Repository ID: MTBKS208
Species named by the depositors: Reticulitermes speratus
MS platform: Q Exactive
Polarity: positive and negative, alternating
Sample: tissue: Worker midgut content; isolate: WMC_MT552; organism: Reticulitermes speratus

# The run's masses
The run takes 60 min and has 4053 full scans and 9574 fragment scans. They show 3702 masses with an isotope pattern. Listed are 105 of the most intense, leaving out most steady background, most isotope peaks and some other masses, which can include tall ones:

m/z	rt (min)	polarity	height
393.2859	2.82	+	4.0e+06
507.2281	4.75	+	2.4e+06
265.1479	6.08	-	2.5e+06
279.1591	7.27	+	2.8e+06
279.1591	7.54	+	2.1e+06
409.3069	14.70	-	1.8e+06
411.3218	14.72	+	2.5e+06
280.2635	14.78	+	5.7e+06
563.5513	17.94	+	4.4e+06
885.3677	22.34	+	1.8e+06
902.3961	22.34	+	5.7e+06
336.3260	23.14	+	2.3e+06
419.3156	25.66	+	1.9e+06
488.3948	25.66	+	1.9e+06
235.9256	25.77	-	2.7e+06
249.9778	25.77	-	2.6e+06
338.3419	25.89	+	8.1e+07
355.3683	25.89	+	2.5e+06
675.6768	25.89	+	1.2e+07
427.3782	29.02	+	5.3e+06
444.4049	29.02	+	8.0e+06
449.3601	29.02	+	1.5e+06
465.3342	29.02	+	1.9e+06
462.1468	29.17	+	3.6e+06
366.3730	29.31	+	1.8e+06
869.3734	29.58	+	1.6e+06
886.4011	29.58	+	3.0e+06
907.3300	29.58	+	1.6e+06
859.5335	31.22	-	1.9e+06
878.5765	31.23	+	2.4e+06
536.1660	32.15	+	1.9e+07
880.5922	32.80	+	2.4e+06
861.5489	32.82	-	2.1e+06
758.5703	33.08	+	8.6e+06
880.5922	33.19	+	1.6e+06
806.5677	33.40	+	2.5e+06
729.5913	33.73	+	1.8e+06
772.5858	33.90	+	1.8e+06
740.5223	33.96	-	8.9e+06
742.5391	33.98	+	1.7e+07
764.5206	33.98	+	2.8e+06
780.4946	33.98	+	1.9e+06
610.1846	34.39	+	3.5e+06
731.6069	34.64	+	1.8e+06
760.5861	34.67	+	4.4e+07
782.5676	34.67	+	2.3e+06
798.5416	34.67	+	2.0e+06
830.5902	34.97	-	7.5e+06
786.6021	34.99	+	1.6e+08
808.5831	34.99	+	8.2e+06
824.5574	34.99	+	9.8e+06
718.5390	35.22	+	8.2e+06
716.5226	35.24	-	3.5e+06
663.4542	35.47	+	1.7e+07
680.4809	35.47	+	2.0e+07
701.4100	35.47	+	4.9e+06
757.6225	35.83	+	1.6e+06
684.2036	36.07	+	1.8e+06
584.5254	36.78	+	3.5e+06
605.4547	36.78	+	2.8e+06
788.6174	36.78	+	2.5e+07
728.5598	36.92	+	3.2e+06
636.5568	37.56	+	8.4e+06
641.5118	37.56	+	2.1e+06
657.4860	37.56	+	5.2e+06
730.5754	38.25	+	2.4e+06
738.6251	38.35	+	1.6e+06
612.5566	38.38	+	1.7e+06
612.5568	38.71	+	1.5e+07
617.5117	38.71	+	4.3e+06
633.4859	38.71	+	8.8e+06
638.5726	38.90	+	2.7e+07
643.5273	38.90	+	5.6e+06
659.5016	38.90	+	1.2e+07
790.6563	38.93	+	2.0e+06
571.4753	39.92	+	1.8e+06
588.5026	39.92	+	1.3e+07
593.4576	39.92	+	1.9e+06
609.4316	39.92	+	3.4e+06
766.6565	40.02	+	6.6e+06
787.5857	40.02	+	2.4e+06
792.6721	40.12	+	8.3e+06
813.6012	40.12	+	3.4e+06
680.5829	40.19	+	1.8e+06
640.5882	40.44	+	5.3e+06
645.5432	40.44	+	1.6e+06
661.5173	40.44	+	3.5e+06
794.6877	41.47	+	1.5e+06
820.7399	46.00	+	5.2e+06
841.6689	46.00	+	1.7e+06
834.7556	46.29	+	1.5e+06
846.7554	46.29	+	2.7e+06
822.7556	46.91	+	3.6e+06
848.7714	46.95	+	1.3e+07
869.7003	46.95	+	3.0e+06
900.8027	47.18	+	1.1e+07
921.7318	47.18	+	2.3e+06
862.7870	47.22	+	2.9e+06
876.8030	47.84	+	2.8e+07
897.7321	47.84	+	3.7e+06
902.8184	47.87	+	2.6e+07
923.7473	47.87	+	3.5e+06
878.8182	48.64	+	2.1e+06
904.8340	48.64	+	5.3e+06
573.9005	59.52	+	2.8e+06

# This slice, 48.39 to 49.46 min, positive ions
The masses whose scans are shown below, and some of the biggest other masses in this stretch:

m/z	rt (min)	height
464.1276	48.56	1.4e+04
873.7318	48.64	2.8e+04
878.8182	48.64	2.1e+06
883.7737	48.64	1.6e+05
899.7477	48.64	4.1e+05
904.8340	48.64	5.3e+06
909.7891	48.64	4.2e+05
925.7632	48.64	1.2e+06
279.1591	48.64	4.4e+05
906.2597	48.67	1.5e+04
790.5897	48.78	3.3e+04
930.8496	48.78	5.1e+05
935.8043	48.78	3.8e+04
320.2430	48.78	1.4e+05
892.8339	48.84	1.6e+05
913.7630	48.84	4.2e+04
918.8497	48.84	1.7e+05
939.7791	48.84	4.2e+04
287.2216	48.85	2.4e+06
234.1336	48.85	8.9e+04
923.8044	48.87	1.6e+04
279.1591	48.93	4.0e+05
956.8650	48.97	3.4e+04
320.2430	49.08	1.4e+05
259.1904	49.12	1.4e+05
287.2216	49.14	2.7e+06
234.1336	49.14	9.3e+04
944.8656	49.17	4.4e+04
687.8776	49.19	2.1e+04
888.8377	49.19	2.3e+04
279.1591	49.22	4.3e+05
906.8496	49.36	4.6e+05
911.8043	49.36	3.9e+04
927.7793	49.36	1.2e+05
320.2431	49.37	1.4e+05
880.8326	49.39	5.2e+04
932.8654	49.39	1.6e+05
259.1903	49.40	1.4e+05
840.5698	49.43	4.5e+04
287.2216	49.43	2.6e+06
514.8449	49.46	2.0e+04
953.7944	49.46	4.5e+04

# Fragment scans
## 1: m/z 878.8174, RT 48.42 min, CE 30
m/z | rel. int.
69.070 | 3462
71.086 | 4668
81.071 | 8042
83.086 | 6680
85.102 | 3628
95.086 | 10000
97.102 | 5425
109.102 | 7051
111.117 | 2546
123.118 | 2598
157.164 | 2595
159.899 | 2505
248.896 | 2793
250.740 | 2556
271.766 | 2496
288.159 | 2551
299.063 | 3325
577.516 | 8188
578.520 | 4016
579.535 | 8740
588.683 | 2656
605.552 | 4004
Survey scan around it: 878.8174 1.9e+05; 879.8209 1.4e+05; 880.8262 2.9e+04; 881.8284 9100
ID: The ion is C55H108NO6+. Confidence 1.00. Likely class: Glycerolipids.
Assigned peaks: 69.070 C5H9+; 71.086 C5H11+; 81.071 C6H9+; 83.086 C6H11+; 85.102 C6H13+; 95.086 C7H11+; 97.102 C7H13+; 109.102 C8H13+; 111.117 C8H15+; 123.118 C9H15+; 579.535 C37H71O4+; 605.552 C39H73O4+

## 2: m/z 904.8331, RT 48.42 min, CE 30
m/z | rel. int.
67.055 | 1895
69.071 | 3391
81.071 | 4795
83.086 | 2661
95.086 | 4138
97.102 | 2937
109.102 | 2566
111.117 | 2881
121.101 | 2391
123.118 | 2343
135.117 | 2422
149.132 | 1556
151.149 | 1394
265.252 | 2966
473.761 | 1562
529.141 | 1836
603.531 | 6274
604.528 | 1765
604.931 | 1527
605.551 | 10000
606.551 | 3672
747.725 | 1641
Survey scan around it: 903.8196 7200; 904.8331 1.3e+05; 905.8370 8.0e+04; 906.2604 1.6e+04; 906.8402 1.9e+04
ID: Likely formula C57H106O6 ([M+NH4]+, ion C57H110NO6+). Confidence 0.96.
Assigned peaks: 67.055 C5H7+; 69.071 C5H9+; 81.071 C6H9+; 83.086 C6H11+; 95.086 C7H11+; 97.102 C7H13+; 109.102 C8H13+; 111.117 C8H15+; 121.101 C9H13+; 123.118 C9H15+; 135.117 C10H15+; 149.132 C11H17+; 151.149 C11H19+; 605.551 C39H73O4+; 747.725 C49H95O4+ (loss of C8H15NO2)

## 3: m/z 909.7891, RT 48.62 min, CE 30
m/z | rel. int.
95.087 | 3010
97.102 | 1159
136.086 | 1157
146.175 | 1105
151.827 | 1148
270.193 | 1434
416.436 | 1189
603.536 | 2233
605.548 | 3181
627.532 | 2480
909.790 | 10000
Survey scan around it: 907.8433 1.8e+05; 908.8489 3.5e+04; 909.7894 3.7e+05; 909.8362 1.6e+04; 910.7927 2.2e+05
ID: Comes out with scan 2, and the two masses fit one molecule, C57H106O6, as [M+NH4]+ there and [M+Na]+ here. So this ion is probably C57H106NaO6+.
Assigned peaks: 95.087 C7H11+; 97.102 C7H13+; 603.536 C39H71O4+; 605.548 C37H74NaO4+; 909.790 C57H106NaO6+ precursor

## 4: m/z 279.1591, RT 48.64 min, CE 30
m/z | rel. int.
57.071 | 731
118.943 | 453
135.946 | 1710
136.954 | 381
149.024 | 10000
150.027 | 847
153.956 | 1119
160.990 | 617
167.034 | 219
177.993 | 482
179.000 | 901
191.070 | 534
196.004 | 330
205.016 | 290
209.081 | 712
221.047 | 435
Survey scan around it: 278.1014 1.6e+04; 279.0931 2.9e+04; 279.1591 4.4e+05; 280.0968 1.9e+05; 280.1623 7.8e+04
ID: Likely formula C16H22O4 ([M+H]+, ion C16H23O4+). Confidence 1.00. Likely class: Benzene and substituted derivatives.
Assigned peaks: 57.071 C4H9+; 149.024 C8H5O3+ (loss of C8H18O); 191.070 C11H11O3+ (loss of C5H12O); 209.081 C11H13O4+ (loss of C5H10)

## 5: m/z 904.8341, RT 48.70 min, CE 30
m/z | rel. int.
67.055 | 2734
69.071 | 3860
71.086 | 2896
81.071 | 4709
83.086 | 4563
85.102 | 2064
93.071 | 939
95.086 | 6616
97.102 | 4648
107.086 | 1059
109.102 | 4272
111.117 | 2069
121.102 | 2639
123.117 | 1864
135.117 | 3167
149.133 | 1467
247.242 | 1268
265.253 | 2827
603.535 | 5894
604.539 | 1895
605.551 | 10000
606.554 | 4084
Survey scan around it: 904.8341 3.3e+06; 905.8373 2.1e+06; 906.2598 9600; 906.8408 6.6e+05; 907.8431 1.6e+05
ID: triacylglycerol; TG 54:2; C57H106O6; [M+NH4]+.
Assigned peaks: 67.055 C5H7+; 69.071 C5H9+; 71.086 C5H11+; 81.071 C6H9+; 83.086 C6H11+; 85.102 C6H13+; 93.071 C7H9+; 95.086 C7H11+; 97.102 C7H13+; 107.086 C8H11+; 109.102 C8H13+; 111.117 C8H15+; 121.102 C9H13+; 123.117 C9H15+; 135.117 C10H15+; 149.133 C11H17+; 247.242 C18H31+; 265.253 C18H33O+; 603.535 C39H71O4+; 605.551 C39H73O4+

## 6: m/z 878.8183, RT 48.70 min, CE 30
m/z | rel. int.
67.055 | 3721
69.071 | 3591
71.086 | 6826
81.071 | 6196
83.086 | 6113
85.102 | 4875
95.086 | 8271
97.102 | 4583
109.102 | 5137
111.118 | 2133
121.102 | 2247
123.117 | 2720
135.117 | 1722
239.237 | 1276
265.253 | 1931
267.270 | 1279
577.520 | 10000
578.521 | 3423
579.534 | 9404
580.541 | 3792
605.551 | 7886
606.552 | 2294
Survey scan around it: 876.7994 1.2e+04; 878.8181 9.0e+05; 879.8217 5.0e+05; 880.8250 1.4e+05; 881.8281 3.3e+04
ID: [M+NH4]+ of TG 52:1, C55H104O6 (rule-based lipid annotation).
Assigned peaks: 67.055 C5H7+; 69.071 C5H9+; 71.086 C5H11+; 81.071 C6H9+; 83.086 C6H11+; 85.102 C6H13+; 95.086 C7H11+; 97.102 C7H13+; 109.102 C8H13+; 111.118 C8H15+; 121.102 C9H13+; 123.117 C9H15+; 135.117 C10H15+; 239.237 C16H31O+; 265.253 C18H33O+; 267.270 C18H35O+; 577.520 C37H69O4+; 605.551 C39H73O4+

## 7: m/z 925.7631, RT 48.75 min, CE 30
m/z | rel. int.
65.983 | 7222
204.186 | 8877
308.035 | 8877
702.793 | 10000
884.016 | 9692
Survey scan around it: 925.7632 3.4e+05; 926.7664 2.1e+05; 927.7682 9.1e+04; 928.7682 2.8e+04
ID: Comes out with scan 5, and together they fit one molecule, C57H106O6, as [M+NH4]+ there and [M+K]+ here. The ion is then C57H106KO6+.

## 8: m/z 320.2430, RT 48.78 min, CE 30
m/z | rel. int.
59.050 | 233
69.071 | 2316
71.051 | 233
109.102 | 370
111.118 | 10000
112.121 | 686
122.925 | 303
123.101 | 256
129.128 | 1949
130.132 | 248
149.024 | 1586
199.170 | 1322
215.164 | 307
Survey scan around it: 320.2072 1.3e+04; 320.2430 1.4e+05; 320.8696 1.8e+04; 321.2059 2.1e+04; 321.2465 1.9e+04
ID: Likely formula C16H30O5 ([M+NH4]+, ion C16H34NO5+). Confidence 0.96.
Assigned peaks: 69.071 C5H9+; 111.118 C8H15+; 129.128 C8H17O+ (loss of C8H17NO4); 199.170 C12H23O2+ (loss of C4H11NO3)

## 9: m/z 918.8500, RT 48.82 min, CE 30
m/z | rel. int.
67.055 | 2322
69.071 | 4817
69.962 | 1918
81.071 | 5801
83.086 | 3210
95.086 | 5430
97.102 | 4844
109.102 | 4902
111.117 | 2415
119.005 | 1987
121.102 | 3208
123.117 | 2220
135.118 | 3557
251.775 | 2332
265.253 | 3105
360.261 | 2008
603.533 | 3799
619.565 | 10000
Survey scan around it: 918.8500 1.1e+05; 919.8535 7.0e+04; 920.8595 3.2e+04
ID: Level 3: TG 55:2 | C58H108O6 | [M+NH4]+. Only the total of carbons and double bonds is known.
Assigned peaks: 67.055 C5H7+; 69.071 C5H9+; 81.071 C6H9+; 83.086 C6H11+; 95.086 C7H11+; 97.102 C7H13+; 109.102 C8H13+; 111.117 C8H15+; 121.102 C9H13+; 123.117 C9H15+; 135.118 C10H15+; 265.253 C18H33O+

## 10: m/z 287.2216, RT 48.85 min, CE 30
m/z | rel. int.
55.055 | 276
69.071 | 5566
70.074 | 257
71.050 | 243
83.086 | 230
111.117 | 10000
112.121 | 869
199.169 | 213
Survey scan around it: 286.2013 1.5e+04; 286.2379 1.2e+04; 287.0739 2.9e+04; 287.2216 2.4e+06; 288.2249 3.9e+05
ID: Putatively 2,2,4-Trimethyl-1,3-pentadienol diisobutyrate (C16H30O4, [M+H]+): CC(C)C(=O)OCC(C)(C)C(OC(=O)C(C)C)C(C)C.
Assigned peaks: 55.055 C4H7+; 69.071 C5H9+; 71.050 C4H7O+; 111.117 C8H15+ (loss of C8H16O4)

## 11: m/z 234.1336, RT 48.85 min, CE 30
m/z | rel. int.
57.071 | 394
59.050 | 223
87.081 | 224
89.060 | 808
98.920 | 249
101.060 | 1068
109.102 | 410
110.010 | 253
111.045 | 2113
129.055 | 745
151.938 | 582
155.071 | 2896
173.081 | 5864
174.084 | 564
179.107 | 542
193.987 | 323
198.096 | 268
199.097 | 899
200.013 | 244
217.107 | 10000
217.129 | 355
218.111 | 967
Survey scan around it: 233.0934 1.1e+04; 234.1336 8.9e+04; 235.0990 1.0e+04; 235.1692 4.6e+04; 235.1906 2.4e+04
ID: The ion is C10H20NO5+. Confidence 1.00.
Assigned peaks: 89.060 C4H9O2+ (loss of C6H11NO3); 101.060 C5H9O2+ (loss of C5H11NO3); 109.102 C8H13+ (loss of C2H7NO5); 111.045 C6H7O2+; 129.055 C6H9O3+ (loss of C4H11NO2); 155.071 C8H11O3+; 173.081 C8H13O4+ (loss of C2H7NO); 199.097 C10H15O4+ (loss of H2O + NH3); 217.107 C10H17O5+ (loss of NH3)

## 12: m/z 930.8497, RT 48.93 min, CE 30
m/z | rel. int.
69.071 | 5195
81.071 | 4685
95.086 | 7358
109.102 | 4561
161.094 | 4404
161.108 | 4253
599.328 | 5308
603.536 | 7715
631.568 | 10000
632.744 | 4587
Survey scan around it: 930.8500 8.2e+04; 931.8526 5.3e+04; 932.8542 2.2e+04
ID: Lipid: TG 56:3 (C59H108O6, [M+NH4]+). Sum composition; the individual chains are not resolved.
Assigned peaks: 69.071 C5H9+; 81.071 C6H9+; 95.086 C7H11+; 109.102 C8H13+; 603.536 C39H71O4+; 631.568 C41H75O4+

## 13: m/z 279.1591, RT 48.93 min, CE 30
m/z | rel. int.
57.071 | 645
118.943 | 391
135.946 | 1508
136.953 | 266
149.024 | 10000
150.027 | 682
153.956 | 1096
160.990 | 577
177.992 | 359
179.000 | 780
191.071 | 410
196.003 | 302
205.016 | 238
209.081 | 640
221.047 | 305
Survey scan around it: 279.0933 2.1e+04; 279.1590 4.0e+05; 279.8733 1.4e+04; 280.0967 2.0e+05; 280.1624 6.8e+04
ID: Likely formula C16H22O4 ([M+H]+, ion C16H23O4+). Confidence 1.00. Likely class: Benzene and substituted derivatives.
Assigned peaks: 57.071 C4H9+; 149.024 C8H5O3+ (loss of C8H18O); 191.071 C11H11O3+ (loss of C5H12O); 209.081 C11H13O4+ (loss of C5H10)

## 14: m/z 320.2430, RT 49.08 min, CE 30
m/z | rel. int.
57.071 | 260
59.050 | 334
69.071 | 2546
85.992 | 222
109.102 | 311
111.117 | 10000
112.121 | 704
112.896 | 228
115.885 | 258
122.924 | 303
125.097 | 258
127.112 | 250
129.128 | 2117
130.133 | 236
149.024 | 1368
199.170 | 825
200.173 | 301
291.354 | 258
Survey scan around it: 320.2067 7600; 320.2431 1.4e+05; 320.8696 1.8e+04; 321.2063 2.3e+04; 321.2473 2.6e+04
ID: Likely formula C16H30O5 ([M+NH4]+, ion C16H34NO5+). Confidence 0.95.
Assigned peaks: 69.071 C5H9+; 111.117 C8H15+; 129.128 C8H17O+ (loss of C8H17NO4); 199.170 C12H23O2+ (loss of C4H11NO3)

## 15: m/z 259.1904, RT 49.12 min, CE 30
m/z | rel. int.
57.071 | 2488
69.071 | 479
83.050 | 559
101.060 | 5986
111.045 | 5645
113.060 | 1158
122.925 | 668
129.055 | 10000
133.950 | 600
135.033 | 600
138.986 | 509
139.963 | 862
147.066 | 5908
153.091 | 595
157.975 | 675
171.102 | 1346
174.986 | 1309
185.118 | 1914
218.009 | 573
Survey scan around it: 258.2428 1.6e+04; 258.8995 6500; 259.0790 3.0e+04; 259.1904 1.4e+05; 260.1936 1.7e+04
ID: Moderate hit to dibutyladipate, CCCCOC(=O)CCCCC(=O)OCCCC; C14H26O4 as [M+H]+. The formula is firmer than the structure.
Assigned peaks: 83.050 C5H7O+ (loss of C9H20O3); 101.060 C5H9O2+ (loss of C9H18O2); 111.045 C6H7O2+; 129.055 C6H9O3+ (loss of C8H18O); 147.066 C6H11O4+ (loss of C8H16); 185.118 C10H17O3+ (loss of C4H10O)

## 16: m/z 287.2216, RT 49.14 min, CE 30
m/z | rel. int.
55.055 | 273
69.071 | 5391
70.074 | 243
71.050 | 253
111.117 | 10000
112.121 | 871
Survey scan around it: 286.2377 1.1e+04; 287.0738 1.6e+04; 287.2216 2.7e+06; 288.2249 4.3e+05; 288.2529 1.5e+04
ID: Level 2: 2,2,4-Trimethyl-1,3-pentadienol diisobutyrate | C16H30O4 | [M+H]+ | CC(C)C(=O)OCC(C)(C)C(OC(=O)C(C)C)C(C)C.
Assigned peaks: 55.055 C4H7+; 69.071 C5H9+; 71.050 C4H7O+; 111.117 C8H15+ (loss of C8H16O4)

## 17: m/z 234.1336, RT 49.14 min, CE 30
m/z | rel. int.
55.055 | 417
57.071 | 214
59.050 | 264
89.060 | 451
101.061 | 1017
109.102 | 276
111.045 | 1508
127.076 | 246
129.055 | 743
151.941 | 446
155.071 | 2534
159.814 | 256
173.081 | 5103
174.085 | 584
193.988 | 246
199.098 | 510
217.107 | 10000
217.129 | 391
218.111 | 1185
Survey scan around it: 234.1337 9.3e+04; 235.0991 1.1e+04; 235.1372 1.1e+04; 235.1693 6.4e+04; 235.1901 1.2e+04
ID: The ion is C10H20NO5+. Confidence 1.00.
Assigned peaks: 55.055 C4H7+ (loss of C6H13NO5); 89.060 C4H9O2+ (loss of C6H11NO3); 101.061 C5H9O2+ (loss of C5H11NO3); 111.045 C6H7O2+; 129.055 C6H9O3+ (loss of C4H11NO2); 155.071 C8H11O3+; 173.081 C8H13O4+ (loss of C2H7NO); 199.098 C10H15O4+ (loss of H2O + NH3); 217.107 C10H17O5+ (loss of NH3)

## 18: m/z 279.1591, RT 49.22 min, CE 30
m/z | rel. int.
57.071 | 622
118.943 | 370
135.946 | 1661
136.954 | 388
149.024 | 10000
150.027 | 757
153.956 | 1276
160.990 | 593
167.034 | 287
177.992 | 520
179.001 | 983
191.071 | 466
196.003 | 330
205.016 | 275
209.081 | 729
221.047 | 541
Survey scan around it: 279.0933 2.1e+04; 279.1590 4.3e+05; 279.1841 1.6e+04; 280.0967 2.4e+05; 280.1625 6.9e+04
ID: Likely formula C16H22O4 ([M+H]+, ion C16H23O4+). Confidence 1.00.
Assigned peaks: 57.071 C4H9+; 149.024 C8H5O3+ (loss of C8H18O); 191.071 C11H11O3+ (loss of C5H12O); 209.081 C11H13O4+ (loss of C5H10)

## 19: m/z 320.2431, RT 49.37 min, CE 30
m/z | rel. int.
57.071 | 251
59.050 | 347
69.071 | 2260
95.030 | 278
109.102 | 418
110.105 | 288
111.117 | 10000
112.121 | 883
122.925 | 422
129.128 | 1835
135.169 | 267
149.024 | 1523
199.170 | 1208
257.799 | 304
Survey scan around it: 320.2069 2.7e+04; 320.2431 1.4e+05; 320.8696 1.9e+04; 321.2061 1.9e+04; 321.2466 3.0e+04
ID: Likely formula C16H30O5 ([M+NH4]+, ion C16H34NO5+). Confidence 0.95.
Assigned peaks: 69.071 C5H9+; 109.102 C8H13+; 111.117 C8H15+; 129.128 C8H17O+ (loss of C8H17NO4); 199.170 C12H23O2+ (loss of C4H11NO3)

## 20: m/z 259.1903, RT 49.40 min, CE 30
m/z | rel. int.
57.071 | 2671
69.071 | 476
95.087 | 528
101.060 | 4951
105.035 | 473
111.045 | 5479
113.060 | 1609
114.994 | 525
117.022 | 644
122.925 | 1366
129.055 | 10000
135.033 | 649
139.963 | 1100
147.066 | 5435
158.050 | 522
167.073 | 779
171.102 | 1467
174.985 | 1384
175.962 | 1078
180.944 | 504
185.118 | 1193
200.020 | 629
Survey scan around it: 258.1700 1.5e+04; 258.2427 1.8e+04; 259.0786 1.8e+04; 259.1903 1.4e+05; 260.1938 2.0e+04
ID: Likely formula C14H26O4 ([M+H]+, ion C14H27O4+). Confidence 0.98.
Assigned peaks: 57.071 C4H9+; 69.071 C5H9+ (loss of C9H18O4); 95.087 C7H11+ (loss of C7H16O4); 101.060 C5H9O2+ (loss of C9H18O2); 105.035 C7H5O+; 111.045 C6H7O2+; 113.060 C6H9O2+ (loss of C8H18O2); 129.055 C6H9O3+ (loss of C8H18O); 147.066 C6H11O4+ (loss of C8H16); 171.102 C9H15O3+ (loss of C5H12O); 185.118 C10H17O3+ (loss of C4H10O)
Candidates for C14H26O4 [M+H]+, with the chance of each: Diisobutyl adipate, CC(C)COC(=O)CCCCC(=O)OCC(C)C, p=49%; dibutyladipate, CCCCOC(=O)CCCCC(=O)OCCCC, p=13%; none of these, p=38%

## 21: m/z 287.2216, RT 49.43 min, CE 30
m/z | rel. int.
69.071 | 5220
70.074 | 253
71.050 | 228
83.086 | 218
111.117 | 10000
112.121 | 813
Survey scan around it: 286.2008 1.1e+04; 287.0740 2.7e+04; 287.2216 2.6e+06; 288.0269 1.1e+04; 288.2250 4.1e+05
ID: 2,2,4-Trimethyl-1,3-pentadienol diisobutyrate, C16H30O4, [M+H]+, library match (level 2). SMILES C(C)(C)C(=O)OC(C(C)C)C(C)(C)COC(=O)C(C)C.
Assigned peaks: 69.071 C5H9+; 71.050 C4H7O+; 111.117 C8H15+ (loss of C8H16O4)

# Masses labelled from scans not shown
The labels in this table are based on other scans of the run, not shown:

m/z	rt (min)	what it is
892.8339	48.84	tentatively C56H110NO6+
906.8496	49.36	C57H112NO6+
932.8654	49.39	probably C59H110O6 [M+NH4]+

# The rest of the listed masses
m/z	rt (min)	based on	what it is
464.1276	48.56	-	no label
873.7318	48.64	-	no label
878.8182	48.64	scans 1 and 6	TG 52:1, C55H104O6 [M+NH4]+
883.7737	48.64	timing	probably [M+Na]+ of the molecule that gives 878.8182 (TG 52:1)
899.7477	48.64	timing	probably [M+K]+ of the molecule that gives 878.8182 (TG 52:1)
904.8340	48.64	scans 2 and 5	TG 54:2, C57H106O6 [M+NH4]+
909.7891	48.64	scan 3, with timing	probably [M+Na]+ of the molecule that gives 904.8340 (TG 54:2)
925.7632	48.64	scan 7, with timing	probably [M+K]+ of the molecule that gives 904.8340 (TG 54:2)
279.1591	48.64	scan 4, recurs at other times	probably C16H22O4 [M+H]+ (perhaps background, or a peak's tail)
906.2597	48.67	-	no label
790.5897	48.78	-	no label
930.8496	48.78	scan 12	TG 56:3, C59H108O6 [M+NH4]+
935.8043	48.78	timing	probably [M+Na]+ of the molecule that gives 930.8496 (TG 56:3)
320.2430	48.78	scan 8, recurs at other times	probably C16H30O5 [M+NH4]+ (perhaps background, or a peak's tail)
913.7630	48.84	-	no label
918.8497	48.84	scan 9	TG 55:2, C58H108O6 [M+NH4]+
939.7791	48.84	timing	probably [M+K]+ of the molecule that gives 918.8497 (TG 55:2)
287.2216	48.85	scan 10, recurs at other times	putatively 2,2,4-Trimethyl-1,3-pentadienol diisobutyrate, C16H30O4 [M+H]+, usually a lab contaminant (perhaps background, or a peak's tail)
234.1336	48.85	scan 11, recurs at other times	C10H20NO5+ (perhaps background, or a peak's tail)
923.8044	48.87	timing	probably [M+Na]+ of the molecule that gives 918.8497 (TG 55:2)
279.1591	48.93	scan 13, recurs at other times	probably C16H22O4 [M+H]+ (perhaps background, or a peak's tail)
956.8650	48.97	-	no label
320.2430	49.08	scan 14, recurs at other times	probably C16H30O5 [M+NH4]+ (perhaps background, or a peak's tail)
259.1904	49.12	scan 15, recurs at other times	tentatively dibutyladipate or an isomer, C14H26O4 [M+H]+, usually a lab contaminant (perhaps background, or a peak's tail)
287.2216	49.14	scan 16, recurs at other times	putatively 2,2,4-Trimethyl-1,3-pentadienol diisobutyrate, C16H30O4 [M+H]+, usually a lab contaminant (perhaps background, or a peak's tail)
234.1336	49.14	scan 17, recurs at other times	C10H20NO5+ (perhaps background, or a peak's tail)
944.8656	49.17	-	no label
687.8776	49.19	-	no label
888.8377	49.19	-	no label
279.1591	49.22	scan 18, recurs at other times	probably C16H22O4 [M+H]+ (perhaps background, or a peak's tail)
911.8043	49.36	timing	probably [M+Na]+ of the molecule that gives 906.8496 (C57H108O6)
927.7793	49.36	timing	probably [M+K]+ of the molecule that gives 906.8496 (C57H108O6)
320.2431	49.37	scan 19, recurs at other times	probably C16H30O5 [M+NH4]+ (perhaps background, or a peak's tail)
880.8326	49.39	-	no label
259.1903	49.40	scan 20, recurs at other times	probably C14H26O4 [M+H]+ (perhaps background, or a peak's tail)
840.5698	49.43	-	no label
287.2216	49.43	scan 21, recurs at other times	putatively 2,2,4-Trimethyl-1,3-pentadienol diisobutyrate, C16H30O4 [M+H]+, usually a lab contaminant (perhaps background, or a peak's tail)
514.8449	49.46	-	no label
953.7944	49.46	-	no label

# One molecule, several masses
- At 48.64 min, 3 masses probably come from one molecule, TG 54:2 (C57H106O6): 904.8340 [M+NH4]+, 909.7891 [M+Na]+ and 925.7632 [M+K]+.
- At 48.64 min, 3 masses probably come from one molecule, TG 52:1 (C55H104O6): 878.8182 [M+NH4]+, 883.7737 [M+Na]+ and 899.7477 [M+K]+.
- At 48.78 min, 2 masses probably come from one molecule, TG 56:3 (C59H108O6): 930.8496 [M+NH4]+ and 935.8043 [M+Na]+.
- At 48.84 min, 3 masses probably come from one molecule, TG 55:2 (C58H108O6): 918.8497 [M+NH4]+, 923.8044 [M+Na]+ and 939.7791 [M+K]+.
- At 49.36 min, 3 masses probably come from one molecule, C57H108O6: 906.8496 [M+NH4]+, 911.8043 [M+Na]+ and 927.7793 [M+K]+.